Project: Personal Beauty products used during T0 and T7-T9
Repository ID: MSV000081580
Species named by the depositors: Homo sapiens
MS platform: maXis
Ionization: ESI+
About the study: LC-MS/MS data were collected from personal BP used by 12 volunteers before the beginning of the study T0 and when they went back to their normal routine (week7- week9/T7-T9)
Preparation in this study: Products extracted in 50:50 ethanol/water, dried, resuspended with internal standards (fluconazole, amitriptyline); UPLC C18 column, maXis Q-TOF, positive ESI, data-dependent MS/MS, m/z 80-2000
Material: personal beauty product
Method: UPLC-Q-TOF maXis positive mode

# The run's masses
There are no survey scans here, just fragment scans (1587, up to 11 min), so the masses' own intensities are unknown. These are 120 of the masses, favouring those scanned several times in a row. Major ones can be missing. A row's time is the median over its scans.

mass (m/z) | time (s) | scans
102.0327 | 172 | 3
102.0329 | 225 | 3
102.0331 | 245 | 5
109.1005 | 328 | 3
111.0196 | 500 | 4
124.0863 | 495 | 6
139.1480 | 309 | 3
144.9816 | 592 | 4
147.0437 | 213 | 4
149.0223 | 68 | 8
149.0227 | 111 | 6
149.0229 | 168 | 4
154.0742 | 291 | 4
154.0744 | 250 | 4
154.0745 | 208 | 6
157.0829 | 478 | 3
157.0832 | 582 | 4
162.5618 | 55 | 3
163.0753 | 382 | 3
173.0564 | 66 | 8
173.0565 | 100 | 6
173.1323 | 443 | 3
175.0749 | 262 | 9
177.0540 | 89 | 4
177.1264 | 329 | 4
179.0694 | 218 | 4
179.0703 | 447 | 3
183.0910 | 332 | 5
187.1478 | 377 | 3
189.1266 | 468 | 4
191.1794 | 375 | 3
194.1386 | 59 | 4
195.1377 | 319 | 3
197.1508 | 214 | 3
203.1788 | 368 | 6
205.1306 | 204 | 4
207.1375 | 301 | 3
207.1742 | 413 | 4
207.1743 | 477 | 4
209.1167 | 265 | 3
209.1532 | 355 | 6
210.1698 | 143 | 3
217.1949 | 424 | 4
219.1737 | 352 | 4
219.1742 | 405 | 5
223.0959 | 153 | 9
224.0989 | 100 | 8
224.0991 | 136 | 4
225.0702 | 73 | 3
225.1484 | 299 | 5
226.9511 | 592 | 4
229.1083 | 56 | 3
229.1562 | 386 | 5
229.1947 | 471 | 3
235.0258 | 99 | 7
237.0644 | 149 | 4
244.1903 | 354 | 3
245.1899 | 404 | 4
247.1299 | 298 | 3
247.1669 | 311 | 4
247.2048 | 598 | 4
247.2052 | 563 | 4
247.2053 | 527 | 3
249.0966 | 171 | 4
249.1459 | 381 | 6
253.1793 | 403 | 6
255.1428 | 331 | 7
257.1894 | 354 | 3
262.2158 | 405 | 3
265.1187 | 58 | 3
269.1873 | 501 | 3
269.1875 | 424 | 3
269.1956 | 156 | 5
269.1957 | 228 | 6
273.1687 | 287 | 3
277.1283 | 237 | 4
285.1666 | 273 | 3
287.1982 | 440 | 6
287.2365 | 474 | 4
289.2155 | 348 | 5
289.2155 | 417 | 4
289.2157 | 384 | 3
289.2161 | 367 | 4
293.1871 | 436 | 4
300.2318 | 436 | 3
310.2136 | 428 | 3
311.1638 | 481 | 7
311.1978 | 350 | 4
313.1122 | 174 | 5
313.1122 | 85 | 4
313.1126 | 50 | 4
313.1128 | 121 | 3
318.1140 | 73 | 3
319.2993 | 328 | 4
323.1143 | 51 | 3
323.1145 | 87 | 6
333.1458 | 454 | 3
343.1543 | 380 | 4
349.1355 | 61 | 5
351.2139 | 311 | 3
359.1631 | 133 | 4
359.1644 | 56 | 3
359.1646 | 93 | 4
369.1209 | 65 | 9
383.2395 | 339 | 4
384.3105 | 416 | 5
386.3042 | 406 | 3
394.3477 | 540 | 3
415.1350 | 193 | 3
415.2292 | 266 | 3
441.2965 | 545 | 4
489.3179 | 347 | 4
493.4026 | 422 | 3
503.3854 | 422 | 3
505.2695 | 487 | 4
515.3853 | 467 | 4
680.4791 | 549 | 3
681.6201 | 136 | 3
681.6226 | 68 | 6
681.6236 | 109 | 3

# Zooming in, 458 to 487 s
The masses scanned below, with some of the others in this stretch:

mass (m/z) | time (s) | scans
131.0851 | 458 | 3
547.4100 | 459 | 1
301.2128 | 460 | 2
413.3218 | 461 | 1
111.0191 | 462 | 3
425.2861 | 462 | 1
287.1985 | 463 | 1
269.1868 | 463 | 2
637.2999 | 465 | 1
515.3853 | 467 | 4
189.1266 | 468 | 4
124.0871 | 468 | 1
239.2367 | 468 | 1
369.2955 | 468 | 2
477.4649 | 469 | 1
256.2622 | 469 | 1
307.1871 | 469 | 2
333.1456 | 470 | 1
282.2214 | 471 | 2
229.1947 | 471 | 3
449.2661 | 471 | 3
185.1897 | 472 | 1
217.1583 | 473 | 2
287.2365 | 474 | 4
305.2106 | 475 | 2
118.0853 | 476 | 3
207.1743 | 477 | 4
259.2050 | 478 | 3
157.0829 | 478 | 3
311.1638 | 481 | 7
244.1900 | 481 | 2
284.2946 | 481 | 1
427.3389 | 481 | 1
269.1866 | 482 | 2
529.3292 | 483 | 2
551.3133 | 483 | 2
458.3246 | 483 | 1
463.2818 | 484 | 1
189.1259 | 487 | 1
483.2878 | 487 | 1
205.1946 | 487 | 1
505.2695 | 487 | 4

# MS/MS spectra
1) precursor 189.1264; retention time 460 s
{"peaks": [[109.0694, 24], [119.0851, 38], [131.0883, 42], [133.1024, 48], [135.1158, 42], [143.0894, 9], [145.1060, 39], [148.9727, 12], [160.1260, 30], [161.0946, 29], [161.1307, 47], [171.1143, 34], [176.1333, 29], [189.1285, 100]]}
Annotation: Best ion formula, uncertain: C13H17O+. A better scan would help confirm this.

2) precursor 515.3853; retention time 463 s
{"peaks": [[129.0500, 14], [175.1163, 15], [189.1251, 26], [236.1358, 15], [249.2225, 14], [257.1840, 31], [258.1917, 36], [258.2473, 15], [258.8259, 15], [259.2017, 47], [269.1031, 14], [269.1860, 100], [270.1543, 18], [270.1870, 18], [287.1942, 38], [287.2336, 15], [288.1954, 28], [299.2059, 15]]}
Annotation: Unassigned.

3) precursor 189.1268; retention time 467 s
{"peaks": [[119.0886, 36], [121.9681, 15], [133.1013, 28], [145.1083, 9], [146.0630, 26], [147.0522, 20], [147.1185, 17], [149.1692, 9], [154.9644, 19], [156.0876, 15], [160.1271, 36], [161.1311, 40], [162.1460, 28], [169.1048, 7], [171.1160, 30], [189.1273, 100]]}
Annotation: Best ion formula, uncertain: C13H17O+. A better scan would help confirm this.

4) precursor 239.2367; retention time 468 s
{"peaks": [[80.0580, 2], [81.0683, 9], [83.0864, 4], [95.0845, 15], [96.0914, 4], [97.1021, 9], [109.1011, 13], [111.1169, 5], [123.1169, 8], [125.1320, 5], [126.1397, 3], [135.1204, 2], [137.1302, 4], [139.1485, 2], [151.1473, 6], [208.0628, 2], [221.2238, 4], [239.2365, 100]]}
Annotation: Composition C16H31O+; not identified further. Estimated probability 0.94.
Peak assignments: 83.0864: C6H11+ | 95.0845: C7H11+ | 97.1021: C7H13+ | 109.1011: C8H13+ | 111.1169: C8H15+ | 123.1169: C9H15+ | 125.1320: C9H17+ | 139.1485: C10H19+ | 151.1473: C11H19+ (loss of C5H12O) | 239.2365: C16H31O+ precursor

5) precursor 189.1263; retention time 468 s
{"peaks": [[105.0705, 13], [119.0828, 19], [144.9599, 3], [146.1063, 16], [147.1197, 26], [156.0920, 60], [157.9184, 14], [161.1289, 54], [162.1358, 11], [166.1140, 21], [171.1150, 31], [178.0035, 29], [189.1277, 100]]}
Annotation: Best ion formula, uncertain: C13H17O+. A better scan would help confirm this.

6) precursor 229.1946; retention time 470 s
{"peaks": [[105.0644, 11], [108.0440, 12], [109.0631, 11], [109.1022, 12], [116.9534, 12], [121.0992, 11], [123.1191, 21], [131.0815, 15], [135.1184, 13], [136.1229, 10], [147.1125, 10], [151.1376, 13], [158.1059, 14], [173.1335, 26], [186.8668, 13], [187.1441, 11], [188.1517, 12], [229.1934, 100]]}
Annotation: Best ion formula, uncertain: C17H25+. A better scan would help confirm this. Some main peaks are unassigned, so the spectrum may be mixed.

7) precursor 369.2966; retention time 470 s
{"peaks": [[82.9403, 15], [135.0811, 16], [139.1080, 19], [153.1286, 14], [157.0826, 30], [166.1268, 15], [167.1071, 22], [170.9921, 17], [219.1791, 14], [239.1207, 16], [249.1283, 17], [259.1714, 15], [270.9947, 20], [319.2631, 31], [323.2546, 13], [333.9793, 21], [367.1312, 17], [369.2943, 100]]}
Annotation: Neutral losses: C2H6O to 323.2546. Low-mass fragments fit 153.1286 C10H17O+.

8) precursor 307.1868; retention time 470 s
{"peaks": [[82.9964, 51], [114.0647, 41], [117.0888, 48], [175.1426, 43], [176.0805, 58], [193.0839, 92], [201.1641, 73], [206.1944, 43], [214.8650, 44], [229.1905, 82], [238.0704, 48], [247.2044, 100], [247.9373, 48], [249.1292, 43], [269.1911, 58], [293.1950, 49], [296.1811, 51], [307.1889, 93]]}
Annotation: Neutral losses: C5H8O4 to 175.1426. Low-mass fragments fit 114.0647 C4H8N3O+.

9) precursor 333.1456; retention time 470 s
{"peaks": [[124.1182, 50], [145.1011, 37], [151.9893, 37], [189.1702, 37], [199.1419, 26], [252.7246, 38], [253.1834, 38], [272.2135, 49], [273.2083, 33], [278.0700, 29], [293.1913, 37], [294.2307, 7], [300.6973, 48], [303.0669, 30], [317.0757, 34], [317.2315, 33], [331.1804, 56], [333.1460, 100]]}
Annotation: Best ion formula, uncertain: C20H22NaO3+. This ion alone may not settle the call. Some main peaks are unassigned, so the spectrum may be mixed.

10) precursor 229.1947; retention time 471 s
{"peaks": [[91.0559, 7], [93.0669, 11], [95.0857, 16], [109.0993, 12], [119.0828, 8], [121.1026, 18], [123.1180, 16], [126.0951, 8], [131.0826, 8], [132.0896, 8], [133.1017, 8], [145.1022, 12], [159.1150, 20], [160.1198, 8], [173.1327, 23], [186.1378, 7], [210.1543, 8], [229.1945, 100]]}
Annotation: Best ion formula, uncertain: C17H25+.

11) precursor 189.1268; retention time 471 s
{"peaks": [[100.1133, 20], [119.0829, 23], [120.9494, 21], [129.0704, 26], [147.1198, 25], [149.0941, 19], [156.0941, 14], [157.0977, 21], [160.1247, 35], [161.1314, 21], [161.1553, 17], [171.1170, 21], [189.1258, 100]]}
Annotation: Best ion formula, uncertain: C13H17O+. A better scan would help confirm this.

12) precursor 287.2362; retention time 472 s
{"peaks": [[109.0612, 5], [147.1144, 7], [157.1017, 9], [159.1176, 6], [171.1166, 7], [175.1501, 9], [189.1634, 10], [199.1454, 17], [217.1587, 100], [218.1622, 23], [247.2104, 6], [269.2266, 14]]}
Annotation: Composition C20H31O+; not identified further. A better scan would help confirm this. Estimated probability 0.93.
Peak assignments: 157.1017: C12H13+ | 159.1176: C12H15+ | 171.1166: C13H15+ | 189.1634: C14H21+ (loss of C6H10O) | 217.1587: C15H21O+ (loss of C5H10) | 269.2266: C20H29+ (loss of H2O)

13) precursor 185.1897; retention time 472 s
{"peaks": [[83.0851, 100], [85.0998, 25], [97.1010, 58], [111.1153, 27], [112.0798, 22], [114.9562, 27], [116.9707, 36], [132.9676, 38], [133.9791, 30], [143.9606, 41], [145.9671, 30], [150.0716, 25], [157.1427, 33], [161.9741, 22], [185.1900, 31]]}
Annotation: Ion C12H25O+, likely [M+H]+ of C12H24O; structure open. Some main peaks are unassigned, so the spectrum may be mixed.

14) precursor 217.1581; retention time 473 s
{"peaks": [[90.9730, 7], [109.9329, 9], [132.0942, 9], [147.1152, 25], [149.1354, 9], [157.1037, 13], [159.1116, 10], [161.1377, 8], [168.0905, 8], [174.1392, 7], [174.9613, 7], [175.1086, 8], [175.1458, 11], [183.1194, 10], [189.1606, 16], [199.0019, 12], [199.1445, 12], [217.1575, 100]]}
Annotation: Best ion formula, uncertain: C15H21O+.

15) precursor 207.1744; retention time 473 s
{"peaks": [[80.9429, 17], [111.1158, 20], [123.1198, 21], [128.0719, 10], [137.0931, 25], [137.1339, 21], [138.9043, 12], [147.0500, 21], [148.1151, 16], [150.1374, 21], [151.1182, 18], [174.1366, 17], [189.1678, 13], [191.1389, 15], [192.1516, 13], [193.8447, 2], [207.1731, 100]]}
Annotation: Best ion formula, uncertain: C14H23O+.

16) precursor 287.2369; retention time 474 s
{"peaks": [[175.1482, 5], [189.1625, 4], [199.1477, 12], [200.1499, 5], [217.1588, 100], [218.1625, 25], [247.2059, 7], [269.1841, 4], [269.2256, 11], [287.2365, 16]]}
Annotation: Composition C20H31O+; not identified further. Estimated probability 1.00.
Peak assignments: 175.1482: C13H19+ | 189.1625: C14H21+ (loss of C6H10O) | 199.1477: C15H19+ (loss of C5H12O) | 217.1588: C15H21O+ (loss of C5H10) | 247.2059: C17H27O+ (loss of C3H4) | 269.2256: C20H29+ (loss of H2O) | 287.2365: C20H31O+ precursor

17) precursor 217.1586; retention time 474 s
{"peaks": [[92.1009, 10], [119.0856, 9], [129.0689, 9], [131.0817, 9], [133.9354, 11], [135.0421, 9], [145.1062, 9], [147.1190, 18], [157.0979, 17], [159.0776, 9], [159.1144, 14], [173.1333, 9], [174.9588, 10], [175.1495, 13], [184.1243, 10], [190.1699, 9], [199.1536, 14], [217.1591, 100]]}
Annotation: Best ion formula, uncertain: C15H21O+.

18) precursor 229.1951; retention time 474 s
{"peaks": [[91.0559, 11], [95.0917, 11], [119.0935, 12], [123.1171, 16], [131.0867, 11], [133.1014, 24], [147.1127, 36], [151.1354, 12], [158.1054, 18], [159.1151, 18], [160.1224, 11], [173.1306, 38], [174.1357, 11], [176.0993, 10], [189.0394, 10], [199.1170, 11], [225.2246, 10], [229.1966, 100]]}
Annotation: Best ion formula, uncertain: C17H25+. Some main peaks are unassigned, so the spectrum may be mixed.

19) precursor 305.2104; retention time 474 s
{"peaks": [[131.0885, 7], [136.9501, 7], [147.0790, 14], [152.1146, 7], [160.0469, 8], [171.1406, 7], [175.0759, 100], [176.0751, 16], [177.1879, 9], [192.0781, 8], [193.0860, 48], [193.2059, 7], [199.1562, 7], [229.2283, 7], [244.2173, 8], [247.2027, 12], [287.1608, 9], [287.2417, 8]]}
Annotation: Ion C19H29O3+, likely [M+H]+ of C19H28O3; structure open. Estimated probability 0.79.
Peak assignments: 147.0790: C10H11O+ | 175.0759: C11H11O2+ | 193.0860: C11H13O3+

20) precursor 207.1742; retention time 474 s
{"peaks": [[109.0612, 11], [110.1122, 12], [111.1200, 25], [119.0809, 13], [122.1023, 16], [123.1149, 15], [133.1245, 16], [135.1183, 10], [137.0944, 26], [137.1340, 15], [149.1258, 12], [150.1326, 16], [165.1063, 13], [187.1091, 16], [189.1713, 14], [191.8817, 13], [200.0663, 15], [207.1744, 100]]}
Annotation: Best ion formula, uncertain: C14H23O+. Some main peaks are unassigned, so the spectrum may be mixed.

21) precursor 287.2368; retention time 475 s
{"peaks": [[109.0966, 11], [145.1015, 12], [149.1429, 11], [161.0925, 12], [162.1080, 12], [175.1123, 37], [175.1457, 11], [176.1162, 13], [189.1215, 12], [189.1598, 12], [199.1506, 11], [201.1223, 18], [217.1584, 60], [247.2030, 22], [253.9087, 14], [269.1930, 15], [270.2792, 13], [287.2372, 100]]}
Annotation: Best ion formula, uncertain: C20H31O+.

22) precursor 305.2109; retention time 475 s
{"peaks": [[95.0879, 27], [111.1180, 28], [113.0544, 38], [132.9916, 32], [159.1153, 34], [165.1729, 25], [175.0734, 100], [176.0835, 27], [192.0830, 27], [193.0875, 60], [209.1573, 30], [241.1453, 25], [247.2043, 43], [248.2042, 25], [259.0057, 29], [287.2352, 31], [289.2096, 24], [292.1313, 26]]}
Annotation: Best ion formula, uncertain: C19H29O3+. Some main peaks are unassigned, so the spectrum may be mixed.

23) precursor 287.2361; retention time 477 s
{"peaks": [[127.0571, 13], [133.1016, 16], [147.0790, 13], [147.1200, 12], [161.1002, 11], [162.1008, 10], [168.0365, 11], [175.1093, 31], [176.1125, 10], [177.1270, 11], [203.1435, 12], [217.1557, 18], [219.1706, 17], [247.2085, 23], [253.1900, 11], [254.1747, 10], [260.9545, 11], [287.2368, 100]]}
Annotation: Composition C20H31O+; not identified further. A better scan would help confirm this. Some main peaks are unassigned, so the spectrum may be mixed.

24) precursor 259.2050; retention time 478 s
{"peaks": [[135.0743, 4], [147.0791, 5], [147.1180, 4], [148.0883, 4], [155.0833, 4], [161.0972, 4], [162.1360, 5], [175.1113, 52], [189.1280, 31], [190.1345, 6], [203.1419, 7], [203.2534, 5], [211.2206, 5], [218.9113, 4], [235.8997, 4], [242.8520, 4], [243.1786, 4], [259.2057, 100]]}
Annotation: Tentatively Tonalide, CC(=O)c1cc2c(cc1C)C(C)(C)C(C)CC2(C)C (C18H26O, [M+H]+). Estimated probability 0.56.
Peak assignments: 147.0791: C10H11O+ | 147.1180: C11H15+ | 161.0972: C11H13O+ (loss of C7H14) | 175.1113: C12H15O+ (loss of C6H12) | 189.1280: C13H17O+ (loss of C5H10) | 203.1419: C14H19O+ (loss of C4H8) | 259.2057: C18H27O+ precursor
Ranked candidates for C18H26O [M+H]+: Tonalide, CC(=O)c1cc2c(cc1C)C(C)(C)C(C)CC2(C)C 0.56 | traseolide, CC(=O)c1cc2c(cc1C)C(C)(C)C(C)C2C(C)C 0.11 | Versalide, CCc1cc2c(cc1C(C)=O)C(C)(C)CCC2(C)C 0.04 | 1-(2-ethyl-1,1,3,3,6-pentamethyl-2H-inden-5-yl)ethanone, CCC1C(C)(C)c2cc(C)c(C(C)=O)cc2C1(C)C 0.03 | other 0.26

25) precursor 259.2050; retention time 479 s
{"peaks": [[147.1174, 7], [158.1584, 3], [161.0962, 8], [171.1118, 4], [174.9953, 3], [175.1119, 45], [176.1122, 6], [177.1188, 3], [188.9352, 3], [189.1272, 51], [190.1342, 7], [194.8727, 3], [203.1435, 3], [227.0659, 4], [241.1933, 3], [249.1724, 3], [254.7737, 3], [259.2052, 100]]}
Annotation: Tentatively Tonalide, CC(=O)c1cc2c(cc1C)C(C)(C)C(C)CC2(C)C (C18H26O, [M+H]+). Estimated probability 0.56.
Peak assignments: 147.1174: C11H15+ | 161.0962: C11H13O+ (loss of C7H14) | 175.1119: C12H15O+ (loss of C6H12) | 189.1272: C13H17O+ (loss of C5H10) | 203.1435: C14H19O+ (loss of C4H8) | 241.1933: C18H25+ (loss of H2O) | 259.2052: C18H27O+ precursor
Ranked candidates for C18H26O [M+H]+: Tonalide, CC(=O)c1cc2c(cc1C)C(C)(C)C(C)CC2(C)C 0.56 | traseolide, CC(=O)c1cc2c(cc1C)C(C)(C)C(C)C2C(C)C 0.10 | Versalide, CCc1cc2c(cc1C(C)=O)C(C)(C)CCC2(C)C 0.08 | other 0.26

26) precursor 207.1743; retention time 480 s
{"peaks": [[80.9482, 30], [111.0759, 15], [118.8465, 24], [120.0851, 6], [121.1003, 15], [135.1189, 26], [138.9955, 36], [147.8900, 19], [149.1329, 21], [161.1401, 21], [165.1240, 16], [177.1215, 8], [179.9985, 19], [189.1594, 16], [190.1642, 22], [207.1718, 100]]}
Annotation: Low-mass fragments fit 149.1329 C11H17+.

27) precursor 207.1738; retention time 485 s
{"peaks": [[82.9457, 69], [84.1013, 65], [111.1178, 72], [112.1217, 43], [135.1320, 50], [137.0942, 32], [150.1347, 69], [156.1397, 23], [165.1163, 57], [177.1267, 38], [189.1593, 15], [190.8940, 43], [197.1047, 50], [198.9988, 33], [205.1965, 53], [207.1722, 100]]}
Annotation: Best ion formula, uncertain: C14H23O+. A better scan would help confirm this. Some main peaks are unassigned, so the spectrum may be mixed.

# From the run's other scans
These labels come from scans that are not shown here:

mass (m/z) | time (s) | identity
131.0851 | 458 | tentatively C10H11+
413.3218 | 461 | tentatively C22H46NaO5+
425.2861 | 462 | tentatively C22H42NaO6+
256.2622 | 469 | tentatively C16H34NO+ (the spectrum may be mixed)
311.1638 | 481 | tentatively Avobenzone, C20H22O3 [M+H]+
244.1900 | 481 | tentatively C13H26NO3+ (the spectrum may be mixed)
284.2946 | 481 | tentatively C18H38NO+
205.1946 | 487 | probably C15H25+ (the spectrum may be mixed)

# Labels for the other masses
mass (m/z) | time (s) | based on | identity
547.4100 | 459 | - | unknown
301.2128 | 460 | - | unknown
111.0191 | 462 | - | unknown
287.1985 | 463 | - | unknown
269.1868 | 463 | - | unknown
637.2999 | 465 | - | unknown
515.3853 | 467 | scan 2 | unknown
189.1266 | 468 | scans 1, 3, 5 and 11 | tentatively C13H17O+
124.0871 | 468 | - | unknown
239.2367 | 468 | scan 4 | C16H31O+
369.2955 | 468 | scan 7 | unknown
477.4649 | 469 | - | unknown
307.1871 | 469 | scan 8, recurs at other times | unknown (perhaps background, or a peak's tail)
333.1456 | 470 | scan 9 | tentatively C20H22NaO3+ (the spectrum may be mixed)
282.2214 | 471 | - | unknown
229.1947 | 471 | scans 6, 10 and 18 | tentatively C17H25+ (the spectrum may be mixed)
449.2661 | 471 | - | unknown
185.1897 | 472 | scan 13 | probably C12H24O [M+H]+ (the spectrum may be mixed)
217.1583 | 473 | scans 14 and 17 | tentatively C15H21O+
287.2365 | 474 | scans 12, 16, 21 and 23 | probably C20H31O+
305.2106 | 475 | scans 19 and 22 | probably C19H28O3 [M+H]+
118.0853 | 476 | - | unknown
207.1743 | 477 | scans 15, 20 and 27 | tentatively C14H23O+
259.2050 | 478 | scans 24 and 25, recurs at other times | tentatively Tonalide, C18H26O [M+H]+ (perhaps background, or a peak's tail)
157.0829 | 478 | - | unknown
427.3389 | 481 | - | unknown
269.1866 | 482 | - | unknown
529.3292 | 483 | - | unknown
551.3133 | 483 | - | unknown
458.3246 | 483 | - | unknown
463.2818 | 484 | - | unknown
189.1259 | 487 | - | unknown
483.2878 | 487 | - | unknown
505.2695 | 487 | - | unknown